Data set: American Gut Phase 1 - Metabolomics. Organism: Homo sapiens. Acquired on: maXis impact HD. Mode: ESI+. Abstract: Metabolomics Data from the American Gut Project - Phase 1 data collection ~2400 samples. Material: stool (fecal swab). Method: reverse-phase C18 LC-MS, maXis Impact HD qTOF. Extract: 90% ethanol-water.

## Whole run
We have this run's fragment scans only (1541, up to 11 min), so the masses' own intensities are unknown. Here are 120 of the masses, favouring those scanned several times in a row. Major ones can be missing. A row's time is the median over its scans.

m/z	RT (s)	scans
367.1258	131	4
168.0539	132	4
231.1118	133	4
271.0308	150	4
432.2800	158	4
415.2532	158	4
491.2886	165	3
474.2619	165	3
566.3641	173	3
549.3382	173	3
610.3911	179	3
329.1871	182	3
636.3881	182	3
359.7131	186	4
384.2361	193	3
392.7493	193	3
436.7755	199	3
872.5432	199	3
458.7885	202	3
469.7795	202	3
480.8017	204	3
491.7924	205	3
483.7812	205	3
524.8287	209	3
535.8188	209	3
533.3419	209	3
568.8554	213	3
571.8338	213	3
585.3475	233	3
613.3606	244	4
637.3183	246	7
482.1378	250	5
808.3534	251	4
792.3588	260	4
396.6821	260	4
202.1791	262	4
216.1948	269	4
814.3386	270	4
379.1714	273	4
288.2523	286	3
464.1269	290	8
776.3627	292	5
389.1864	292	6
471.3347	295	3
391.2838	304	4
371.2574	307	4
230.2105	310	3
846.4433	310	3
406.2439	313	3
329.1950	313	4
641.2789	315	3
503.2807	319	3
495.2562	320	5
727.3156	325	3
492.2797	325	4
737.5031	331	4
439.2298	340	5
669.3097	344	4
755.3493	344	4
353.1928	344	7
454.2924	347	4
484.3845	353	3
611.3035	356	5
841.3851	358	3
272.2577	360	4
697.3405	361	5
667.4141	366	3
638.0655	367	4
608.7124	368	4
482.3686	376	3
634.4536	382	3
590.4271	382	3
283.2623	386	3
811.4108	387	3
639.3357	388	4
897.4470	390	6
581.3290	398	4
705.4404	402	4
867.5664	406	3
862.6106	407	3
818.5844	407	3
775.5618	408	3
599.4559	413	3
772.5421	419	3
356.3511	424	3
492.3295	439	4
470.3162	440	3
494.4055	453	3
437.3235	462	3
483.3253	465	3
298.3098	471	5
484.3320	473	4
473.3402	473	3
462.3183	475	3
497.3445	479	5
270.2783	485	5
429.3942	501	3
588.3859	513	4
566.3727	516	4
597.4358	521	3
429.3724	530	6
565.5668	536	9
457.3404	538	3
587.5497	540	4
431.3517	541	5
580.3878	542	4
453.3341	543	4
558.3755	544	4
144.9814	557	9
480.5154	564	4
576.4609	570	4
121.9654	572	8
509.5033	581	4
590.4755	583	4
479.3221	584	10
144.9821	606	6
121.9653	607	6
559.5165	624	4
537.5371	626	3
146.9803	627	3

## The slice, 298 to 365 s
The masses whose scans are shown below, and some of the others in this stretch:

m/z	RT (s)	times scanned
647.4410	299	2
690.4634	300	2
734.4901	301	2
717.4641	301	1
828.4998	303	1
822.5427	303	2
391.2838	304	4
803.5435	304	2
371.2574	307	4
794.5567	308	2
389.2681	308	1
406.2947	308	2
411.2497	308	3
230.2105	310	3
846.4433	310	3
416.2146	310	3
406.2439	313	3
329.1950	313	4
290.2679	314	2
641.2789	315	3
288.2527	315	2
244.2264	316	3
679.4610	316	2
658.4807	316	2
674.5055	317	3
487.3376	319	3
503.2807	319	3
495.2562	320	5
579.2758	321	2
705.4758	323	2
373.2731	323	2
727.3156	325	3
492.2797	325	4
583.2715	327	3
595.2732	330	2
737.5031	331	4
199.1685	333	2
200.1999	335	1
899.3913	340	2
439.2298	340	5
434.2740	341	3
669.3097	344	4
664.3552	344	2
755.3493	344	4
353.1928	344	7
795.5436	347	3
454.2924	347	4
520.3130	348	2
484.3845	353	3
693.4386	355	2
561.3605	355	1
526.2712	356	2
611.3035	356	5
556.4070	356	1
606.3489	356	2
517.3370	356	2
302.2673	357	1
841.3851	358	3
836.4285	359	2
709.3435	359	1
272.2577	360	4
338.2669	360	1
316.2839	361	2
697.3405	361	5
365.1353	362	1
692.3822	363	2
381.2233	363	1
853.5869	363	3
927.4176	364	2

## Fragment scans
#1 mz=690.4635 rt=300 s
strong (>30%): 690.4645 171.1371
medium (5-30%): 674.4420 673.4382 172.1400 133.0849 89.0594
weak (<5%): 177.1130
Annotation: [M+NH4]+ of C32H64O14, probably CCCCCCCC(=O)OCCOCCOCCOCCOCCOCCOCCOCCOCCOCCOCCOCCO. Confidence 0.78.
Peak formulas, by exact mass: 690.4645: precursor | 673.4382: C32H65O14+ loss of NH3 | 171.1371: C10H19O2+ from *CCOC(=O)CCCCCCC | 133.0849: C6H13O3+ from *CCOCCOCCO | 89.0594: C4H9O2+ from *CCOCCO
Candidates for C32H64O14 [M+NH4]+, with the chance of each: CCCCCCCC(=O)OCCOCCOCCOCCOCCOCCOCCOCCOCCOCCOCCOCCO 0.78 | other 0.22

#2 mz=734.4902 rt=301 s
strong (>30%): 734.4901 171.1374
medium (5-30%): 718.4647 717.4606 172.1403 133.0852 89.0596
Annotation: [M+NH4]+ of C34H68O15, probably CCCCCCCC(=O)OCCOCCOCCOCCOCCOCCOCCOCCOCCOCCOCCOCCOCCO. Confidence 0.74. Class: Fatty Acyls.
Peak formulas, by exact mass: 734.4901: precursor | 717.4606: C34H69O15+ loss of NH3 | 171.1374: C10H19O2+ from *CCOC(=O)CCCCCCC | 133.0852: C6H13O3+ from *CCOCCOCCO | 89.0596: C4H9O2+ from *CCOCCO
Candidates for C34H68O15 [M+NH4]+, with the chance of each: CCCCCCCC(=O)OCCOCCOCCOCCOCCOCCOCCOCCOCCOCCOCCOCCOCCO 0.74 | CCCCC(CC)C(=O)OCCOCCOCCOCCOCCOCCOCCOCCOCCOCCOCCOCCOCCO 0.04 | other 0.22

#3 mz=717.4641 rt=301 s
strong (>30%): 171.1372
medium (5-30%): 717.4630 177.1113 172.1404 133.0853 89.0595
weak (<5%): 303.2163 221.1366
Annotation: Comes out with scan 2, and the two masses fit one molecule, C34H68O15, as [M+NH4]+ there and [M+H]+ here. [M+H]+ of C34H68O15, probably CCCCCCCC(=O)OCCOCCOCCOCCOCCOCCOCCOCCOCCOCCOCCOCCOCCO. Confidence 0.75. Class: Fatty Acyls.
Peak formulas, by exact mass: 717.4630: precursor | 303.2163: C16H31O5+ from *CCOCCOCCOCCOC(=O)CCCCCCC | 171.1372: C10H19O2+ from *CCOC(=O)CCCCCCC | 133.0853: C6H13O3+ from *CCOCCOCCO | 89.0595: C4H9O2+ from *CCOCCO
Candidates for C34H68O15 [M+H]+, with the chance of each: CCCCCCCC(=O)OCCOCCOCCOCCOCCOCCOCCOCCOCCOCCOCCOCCOCCO 0.75 | other 0.25

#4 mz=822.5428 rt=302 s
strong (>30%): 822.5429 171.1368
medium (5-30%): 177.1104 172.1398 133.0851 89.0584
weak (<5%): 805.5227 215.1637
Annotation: Best ion formula, uncertain: C38H80NO17+. This ion alone may not settle the call. Confidence 0.59.
Peak formulas, by exact mass: 822.5429: precursor | 171.1368: C10H19O2+ | 133.0851: C6H13O3+

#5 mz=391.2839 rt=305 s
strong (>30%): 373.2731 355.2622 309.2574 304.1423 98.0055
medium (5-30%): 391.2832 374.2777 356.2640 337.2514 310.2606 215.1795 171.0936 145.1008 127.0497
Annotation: [M+H]+ of C24H38O4; probably 12-Ketolithocholic acid, CC(CCC(=O)O)C1CCC2C3CCC4CC(O)CCC4(C)C3CC(=O)C12C or a near isomer. Confidence 0.83. Class: Steroids and steroid derivatives.
Peak formulas, by exact mass: 391.2832: precursor | 373.2731: C24H37O3+ loss of H2O | 355.2622: C24H35O2+ loss of 2 H2O | 337.2514: C24H33O+ loss of 3 H2O | 309.2574: C23H33+ | 215.1795: C16H23+ | 145.1008: C11H13+
Candidates for C24H38O4 [M+H]+, with the chance of each: 12-Ketolithocholic acid, CC(CCC(=O)O)C1CCC2C3CCC4CC(O)CCC4(C)C3CC(=O)C12C 0.29 | CC(CCC(=O)O)C1CCC2C3CCC4CCCCC4(C)C3C(=O)C(O)C12C 0.07 | 3beta-Hydroxy-11-oxo-5beta-cholan-24-oic Acid, CC(CCC(=O)O)C1CCC2C3CCC4CC(O)CCC4(C)C3C(=O)CC12C 0.04 | 3a,7k-chenodeoxy-cholic-acid, CC(CCC(=O)O)C1CCC2C3C(=O)CC4CC(O)CCC4(C)C3CCC12C 0.04 | 7beta-Hydroxy-12-oxo-5beta-cholan-24-oic Acid, CC(CCC(=O)O)C1CCC2C3C(O)CC4CCCCC4(C)C3CC(=O)C12C 0.04 | other 0.52

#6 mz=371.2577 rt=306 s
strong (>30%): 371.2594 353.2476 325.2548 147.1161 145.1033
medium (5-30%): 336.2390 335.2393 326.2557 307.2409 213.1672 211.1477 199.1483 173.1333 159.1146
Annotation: Composition C24H35O3+; not identified further. This scan alone may not settle the call.

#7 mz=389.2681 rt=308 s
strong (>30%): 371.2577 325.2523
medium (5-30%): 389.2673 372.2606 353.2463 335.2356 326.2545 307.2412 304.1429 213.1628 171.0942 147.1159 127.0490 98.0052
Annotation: [M+H]+ of C24H36O4; a weak lead is 3,12-Diketocholanic acid, CC(CCC(=O)O)C1CCC2C3CCC4CC(=O)CCC4(C)C3CC(=O)C12C or something close to it. Confidence 0.51. Class: Steroids and steroid derivatives.
Peak formulas, by exact mass: 389.2673: precursor | 371.2577: C24H35O3+ loss of H2O | 353.2463: C24H33O2+ loss of 2 H2O | 335.2356: C24H31O+ loss of 3 H2O | 325.2523: C23H33O+ loss of CH2O2 + H2O | 307.2412: C23H31+ | 213.1628: C16H21+ | 147.1159: C11H15+
Candidates for C24H36O4 [M+H]+, with the chance of each: 3,12-Diketocholanic acid, CC(CCC(=O)O)C1CCC2C3CCC4CC(=O)CCC4(C)C3CC(=O)C12C 0.32 | 7,12-Dioxo-5beta-cholan-24-oic acid, CC(CCC(=O)O)C1CCC2C3C(=O)CC4CCCCC4(C)C3CC(=O)C12C 0.05 | other 0.63

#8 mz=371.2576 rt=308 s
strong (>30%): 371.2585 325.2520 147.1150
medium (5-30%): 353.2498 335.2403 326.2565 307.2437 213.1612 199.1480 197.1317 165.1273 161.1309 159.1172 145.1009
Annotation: Comes out with scan 7, and the two masses fit one molecule, C24H36O4, as [M+H]+ there and [M+H-H2O]+ here. The ion is then C24H35O3+.
Peak formulas, by exact mass: 371.2585: precursor | 325.2520: C23H33O+ loss of CH2O2 | 199.1480: C15H19+ | 197.1317: C15H17+ | 165.1273: C11H17O+ | 159.1172: C12H15+ | 145.1009: C11H13+

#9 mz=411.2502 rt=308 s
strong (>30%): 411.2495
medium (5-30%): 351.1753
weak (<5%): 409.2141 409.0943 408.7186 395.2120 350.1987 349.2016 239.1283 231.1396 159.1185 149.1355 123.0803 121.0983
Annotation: Elutes with scan 7, and together they fit one molecule, C24H36O4, as [M+H]+ there and [M+Na]+ here. That would make the ion C24H36NaO4+.

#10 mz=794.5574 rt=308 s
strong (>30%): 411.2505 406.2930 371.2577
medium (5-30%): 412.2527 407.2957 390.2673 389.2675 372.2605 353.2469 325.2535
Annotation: Comes out with scan 7, and the two masses fit one molecule, C24H36O4, as [M+H]+ there and [2M+NH4]+ here. The ion is then C48H76NO8+.
Peak formulas, by exact mass: 411.2505: C26H35O4+ | 406.2930: C24H40NO4+ | 389.2675: C24H37O4+ | 371.2577: C24H35O3+ | 353.2469: C24H33O2+ | 325.2535: C23H33O+

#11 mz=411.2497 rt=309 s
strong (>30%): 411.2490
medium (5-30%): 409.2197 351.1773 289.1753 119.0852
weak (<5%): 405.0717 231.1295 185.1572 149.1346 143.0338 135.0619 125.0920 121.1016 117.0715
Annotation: Comes out with scan 7, and together they fit one molecule, C24H36O4, as [M+H]+ there and [M+Na]+ here. So this ion is probably C24H36NaO4+.

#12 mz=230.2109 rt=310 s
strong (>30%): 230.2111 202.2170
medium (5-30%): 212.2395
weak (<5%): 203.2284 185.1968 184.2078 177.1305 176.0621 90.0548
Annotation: Composition C13H28NO2+; not identified further. Confidence 0.98.
Peak formulas, by exact mass: 230.2111: precursor | 202.2170: C12H28NO+ loss of CO | 90.0548: C3H8NO2+
Candidates, with the chance of each: Decyl acrylate, C=CC(=O)OCCCCCCCCCC as [M+NH4]+ 0.20 | 2-(dipentylamino)ethyl formate, CCCCCN(CCCCC)CCOC=O as [M+H]+ 0.04 | other 0.76

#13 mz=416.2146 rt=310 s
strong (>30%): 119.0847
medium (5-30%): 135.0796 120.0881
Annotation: Best ion formula, uncertain: C17H30N5O7+. This spectrum alone may not be enough to confirm it. Confidence 0.56.
Peak formulas, by exact mass: 135.0796: C9H11O+ | 119.0847: C9H11+

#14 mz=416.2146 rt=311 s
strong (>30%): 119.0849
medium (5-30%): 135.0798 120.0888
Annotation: Best ion formula, uncertain: C17H30N5O7+. This spectrum alone may not be enough to confirm it. Confidence 0.54.
Peak formulas, by exact mass: 135.0798: C9H11O+ | 119.0849: C9H11+

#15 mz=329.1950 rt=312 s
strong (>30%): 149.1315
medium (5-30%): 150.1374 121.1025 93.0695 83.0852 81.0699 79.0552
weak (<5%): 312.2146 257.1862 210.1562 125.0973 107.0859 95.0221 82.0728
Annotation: Ion C17H29O6+, likely [M+H]+ of C17H28O6; structure open. This scan alone may not settle the call. Confidence 0.88.
Peak formulas, by exact mass: 149.1315: C11H17+ | 107.0859: C8H11+ | 93.0695: C7H9+ | 83.0852: C6H11+ | 81.0699: C6H9+

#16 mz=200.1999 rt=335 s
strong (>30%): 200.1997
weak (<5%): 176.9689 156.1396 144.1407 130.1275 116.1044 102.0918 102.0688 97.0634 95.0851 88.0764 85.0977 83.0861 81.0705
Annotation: Ion C12H26NO+, likely [M+H]+ of C12H25NO; structure open. Confidence 0.90.
Peak formulas, by exact mass: 200.1997: precursor | 102.0918: C5H12NO+ loss of C7H14 | 95.0851: C7H11+ | 88.0764: C4H10NO+ | 83.0861: C6H11+ | 81.0705: C6H9+
Candidates for C12H25NO [M+H]+, with the chance of each: Dodecanamide, CCCCCCCCCCCC(N)=O 0.38 | N,N-Dimethyldecanamide, CCCCCCCCCC(=O)N(C)C 0.03 | other 0.59

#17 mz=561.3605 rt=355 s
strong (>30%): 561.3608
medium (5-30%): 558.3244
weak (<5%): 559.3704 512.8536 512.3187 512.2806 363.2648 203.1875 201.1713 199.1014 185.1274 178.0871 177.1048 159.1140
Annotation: Composition C27H54NaO10+; not identified further. This ion alone may not settle the call.

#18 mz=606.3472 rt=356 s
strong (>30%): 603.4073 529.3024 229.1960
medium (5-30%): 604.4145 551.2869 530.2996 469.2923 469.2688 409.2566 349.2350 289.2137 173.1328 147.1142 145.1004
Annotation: Best ion formula, uncertain: C29H52NO12+. This scan alone may not settle the call.

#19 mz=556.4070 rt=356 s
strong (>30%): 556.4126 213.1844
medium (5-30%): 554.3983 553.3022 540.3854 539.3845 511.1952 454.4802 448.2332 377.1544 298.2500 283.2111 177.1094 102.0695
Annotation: Composition C27H58NO10+; not identified further. This scan alone may not settle the call.

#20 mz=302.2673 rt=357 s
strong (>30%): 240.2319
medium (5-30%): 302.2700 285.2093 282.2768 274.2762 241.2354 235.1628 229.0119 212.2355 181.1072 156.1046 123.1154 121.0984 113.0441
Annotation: Best ion formula, uncertain: C17H36NO3+. This scan alone may not settle the call. Confidence 0.80.
Peak formulas, by exact mass: 302.2700: precursor | 240.2319: C15H30NO+ loss of C2H6O2

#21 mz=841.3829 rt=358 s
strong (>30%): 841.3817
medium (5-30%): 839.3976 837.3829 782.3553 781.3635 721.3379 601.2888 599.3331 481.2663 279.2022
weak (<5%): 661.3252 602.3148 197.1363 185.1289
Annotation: Best ion formula, uncertain: C39H62NaO18+. This ion alone may not settle the call. Confidence 0.66.
Peak formulas, by exact mass: 841.3817: precursor | 481.2663: C22H41O11+

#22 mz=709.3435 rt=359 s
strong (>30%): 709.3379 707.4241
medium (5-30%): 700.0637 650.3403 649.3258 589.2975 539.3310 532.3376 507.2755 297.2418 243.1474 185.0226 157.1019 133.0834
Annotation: Best ion formula, uncertain: C34H54NaO14+. This scan alone may not settle the call.

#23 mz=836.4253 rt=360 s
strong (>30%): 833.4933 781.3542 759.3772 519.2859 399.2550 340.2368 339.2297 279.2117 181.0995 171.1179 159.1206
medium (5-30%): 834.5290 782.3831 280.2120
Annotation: Best ion formula, uncertain: C39H66NO18+. This scan alone may not settle the call.

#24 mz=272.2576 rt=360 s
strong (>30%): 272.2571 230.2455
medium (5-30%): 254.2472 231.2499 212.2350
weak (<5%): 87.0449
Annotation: Composition C16H34NO2+; not identified further. This scan alone may not settle the call.

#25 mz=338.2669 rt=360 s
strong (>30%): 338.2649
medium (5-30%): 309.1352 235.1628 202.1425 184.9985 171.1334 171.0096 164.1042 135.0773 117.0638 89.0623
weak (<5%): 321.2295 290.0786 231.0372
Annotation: Composition C18H37NNaO3+; not identified further. This ion alone may not settle the call.

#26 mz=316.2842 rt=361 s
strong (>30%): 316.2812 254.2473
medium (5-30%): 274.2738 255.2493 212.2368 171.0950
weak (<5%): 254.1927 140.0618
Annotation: Ion C18H38NO3+, likely [M+H]+ of C18H37NO3; structure open. This scan alone may not settle the call. Confidence 0.71.
Peak formulas, by exact mass: 316.2812: precursor | 274.2738: C16H36NO2+ loss of C2H2O | 254.2473: C16H32NO+ loss of C2H6O2 | 212.2368: C14H30N+
Candidates for C18H37NO3 [M+H]+, with the chance of each: N-[2-(2-hydroxyethoxy)ethyl]tetradecanamide, CCCCCCCCCCCCCC(=O)NCCOCCO 0.12 | other 0.88

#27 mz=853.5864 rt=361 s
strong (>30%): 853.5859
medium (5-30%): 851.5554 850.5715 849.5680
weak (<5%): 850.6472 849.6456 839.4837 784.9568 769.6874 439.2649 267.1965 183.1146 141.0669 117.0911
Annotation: Best ion formula, uncertain: C42H86NaO15+. This ion alone may not settle the call.

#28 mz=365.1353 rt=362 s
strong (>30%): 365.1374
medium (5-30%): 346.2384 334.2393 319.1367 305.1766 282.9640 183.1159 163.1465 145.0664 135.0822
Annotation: Best ion formula, uncertain: C20H22NaO5+. This scan alone may not settle the call.

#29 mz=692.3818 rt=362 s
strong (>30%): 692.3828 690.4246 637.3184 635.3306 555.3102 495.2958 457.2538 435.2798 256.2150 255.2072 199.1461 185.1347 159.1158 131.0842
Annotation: Best ion formula, uncertain: C33H58NO14+. This scan alone may not settle the call.

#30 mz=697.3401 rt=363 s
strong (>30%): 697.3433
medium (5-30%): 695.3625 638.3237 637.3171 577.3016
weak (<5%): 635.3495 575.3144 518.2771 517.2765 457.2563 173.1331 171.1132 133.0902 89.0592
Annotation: Best ion formula, uncertain: C33H54NaO14+. This scan alone may not settle the call. Confidence 0.76.
Peak formulas, by exact mass: 697.3433: precursor | 638.3237: C31H51NaO12+• | 637.3171: C31H50NaO12+ loss of C2H4O2 | 577.3016: C31H45O10+ | 575.3144: C30H48NaO9+ | 517.2765: C27H42NaO8+ | 457.2563: C25H38NaO6+ | 173.1331: C13H17+ | 89.0592: C4H9O2+

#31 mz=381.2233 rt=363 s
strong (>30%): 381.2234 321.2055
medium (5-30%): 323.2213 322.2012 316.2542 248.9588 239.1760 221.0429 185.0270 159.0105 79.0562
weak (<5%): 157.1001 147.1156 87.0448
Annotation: Best ion formula, uncertain: C19H34NaO6+. This scan alone may not settle the call.

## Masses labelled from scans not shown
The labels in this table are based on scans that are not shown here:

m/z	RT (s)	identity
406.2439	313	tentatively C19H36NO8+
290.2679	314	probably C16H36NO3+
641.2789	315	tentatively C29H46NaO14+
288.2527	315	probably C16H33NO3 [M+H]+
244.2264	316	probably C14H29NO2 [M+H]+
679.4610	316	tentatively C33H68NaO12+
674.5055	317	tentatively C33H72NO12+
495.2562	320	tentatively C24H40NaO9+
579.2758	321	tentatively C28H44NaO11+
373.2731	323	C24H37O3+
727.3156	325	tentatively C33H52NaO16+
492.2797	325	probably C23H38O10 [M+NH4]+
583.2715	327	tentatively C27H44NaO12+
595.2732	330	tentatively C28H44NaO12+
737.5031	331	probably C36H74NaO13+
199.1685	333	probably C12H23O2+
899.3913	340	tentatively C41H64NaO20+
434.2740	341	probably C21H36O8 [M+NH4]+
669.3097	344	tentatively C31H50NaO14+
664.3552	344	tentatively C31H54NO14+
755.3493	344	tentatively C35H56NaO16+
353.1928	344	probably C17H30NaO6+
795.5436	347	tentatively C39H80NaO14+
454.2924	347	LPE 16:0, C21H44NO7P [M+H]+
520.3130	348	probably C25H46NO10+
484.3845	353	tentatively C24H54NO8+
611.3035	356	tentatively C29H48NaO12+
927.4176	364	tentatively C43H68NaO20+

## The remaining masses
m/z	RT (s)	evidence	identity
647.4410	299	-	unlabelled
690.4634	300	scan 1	likely CCCCCCCC(=O)OCCOCCOCCOCCOCCOCCOCCOCCOCCOCCOCCOCCO, C32H64O14 [M+NH4]+, usually a lab contaminant
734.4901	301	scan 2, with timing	probably [M+NH4]+ of the molecule that gives 717.4641 (C34H68O15), usually a lab contaminant
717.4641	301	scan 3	likely CCCCCCCC(=O)OCCOCCOCCOCCOCCOCCOCCOCCOCCOCCOCCOCCOCCO, C34H68O15 [M+H]+, usually a lab contaminant
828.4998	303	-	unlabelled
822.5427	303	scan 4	tentatively C38H80NO17+
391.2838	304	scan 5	likely 12-Ketolithocholic acid or an isomer, C24H38O4 [M+H]+
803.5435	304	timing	probably [2M+Na]+ of the molecule that gives 391.2838 (likely 12-Ketolithocholic acid or an isomer)
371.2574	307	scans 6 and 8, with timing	probably [M+H-H2O]+ of the molecule that gives 389.2681 (tentatively 3,12-Diketocholanic acid or an isomer)
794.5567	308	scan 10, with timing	probably [2M+NH4]+ of the molecule that gives 389.2681 (tentatively 3,12-Diketocholanic acid or an isomer)
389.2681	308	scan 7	tentatively 3,12-Diketocholanic acid or an isomer, C24H36O4 [M+H]+
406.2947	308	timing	probably [M+NH4]+ of the molecule that gives 389.2681 (tentatively 3,12-Diketocholanic acid or an isomer)
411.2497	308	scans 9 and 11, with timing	probably [M+Na]+ of the molecule that gives 389.2681 (tentatively 3,12-Diketocholanic acid or an isomer)
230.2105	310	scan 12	C13H28NO2+
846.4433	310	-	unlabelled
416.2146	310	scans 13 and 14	tentatively C17H30N5O7+
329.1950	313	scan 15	probably C17H28O6 [M+H]+
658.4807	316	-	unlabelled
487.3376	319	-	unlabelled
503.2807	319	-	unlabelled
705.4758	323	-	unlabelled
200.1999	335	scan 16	probably C12H25NO [M+H]+
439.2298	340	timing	probably [M+Na]+ of the molecule that gives 434.2740 (C21H36O8)
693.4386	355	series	likely an ethoxylated polymer, one of a series 44.026 Da apart in neutral mass
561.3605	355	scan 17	probably C27H54NaO10+, in a PEG-type series, so probably a contaminant
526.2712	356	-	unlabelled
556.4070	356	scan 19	probably C27H58NO10+
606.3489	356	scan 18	tentatively C29H52NO12+
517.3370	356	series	likely an ethoxylated polymer, one of a series 44.026 Da apart in neutral mass
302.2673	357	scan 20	tentatively C17H36NO3+
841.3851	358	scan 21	tentatively C39H62NaO18+
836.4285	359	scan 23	tentatively C39H66NO18+
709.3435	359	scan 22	tentatively C34H54NaO14+
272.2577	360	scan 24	probably C16H34NO2+
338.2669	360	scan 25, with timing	probably [M+Na]+ of the molecule that gives 316.2839 (C18H37NO3)
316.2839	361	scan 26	probably C18H37NO3 [M+H]+
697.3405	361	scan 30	tentatively C33H54NaO14+
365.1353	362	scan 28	tentatively C20H22NaO5+
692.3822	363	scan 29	tentatively C33H58NO14+
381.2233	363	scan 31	tentatively C19H34NaO6+
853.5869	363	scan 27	tentatively C42H86NaO15+

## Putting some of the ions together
- At 301 s, 2 masses probably come from one molecule, likely CCCCCCCC(=O)OCCOCCOCCOCCOCCOCCOCCOCCOCCOCCOCCOCCOCCO (C34H68O15), usually a lab contaminant: 717.4641 [M+H]+ and 734.4901 [M+NH4]+.
- At 304 s, 2 masses probably come from one molecule, likely 12-Ketolithocholic acid or an isomer (C24H38O4): 391.2838 [M+H]+ and 803.5435 [2M+Na]+.
- At 308 s, 5 masses probably come from one molecule, tentatively 3,12-Diketocholanic acid or an isomer (C24H36O4): 389.2681 [M+H]+, 411.2497 [M+Na]+, 406.2947 [M+NH4]+, 371.2574 [M+H-H2O]+ and 794.5567 [2M+NH4]+.
- At 341 s, 2 masses probably come from one molecule, C21H36O8: 434.2740 [M+NH4]+ and 439.2298 [M+Na]+.
- At 361 s, 2 masses probably come from one molecule, C18H37NO3: 316.2839 [M+H]+ and 338.2669 [M+Na]+.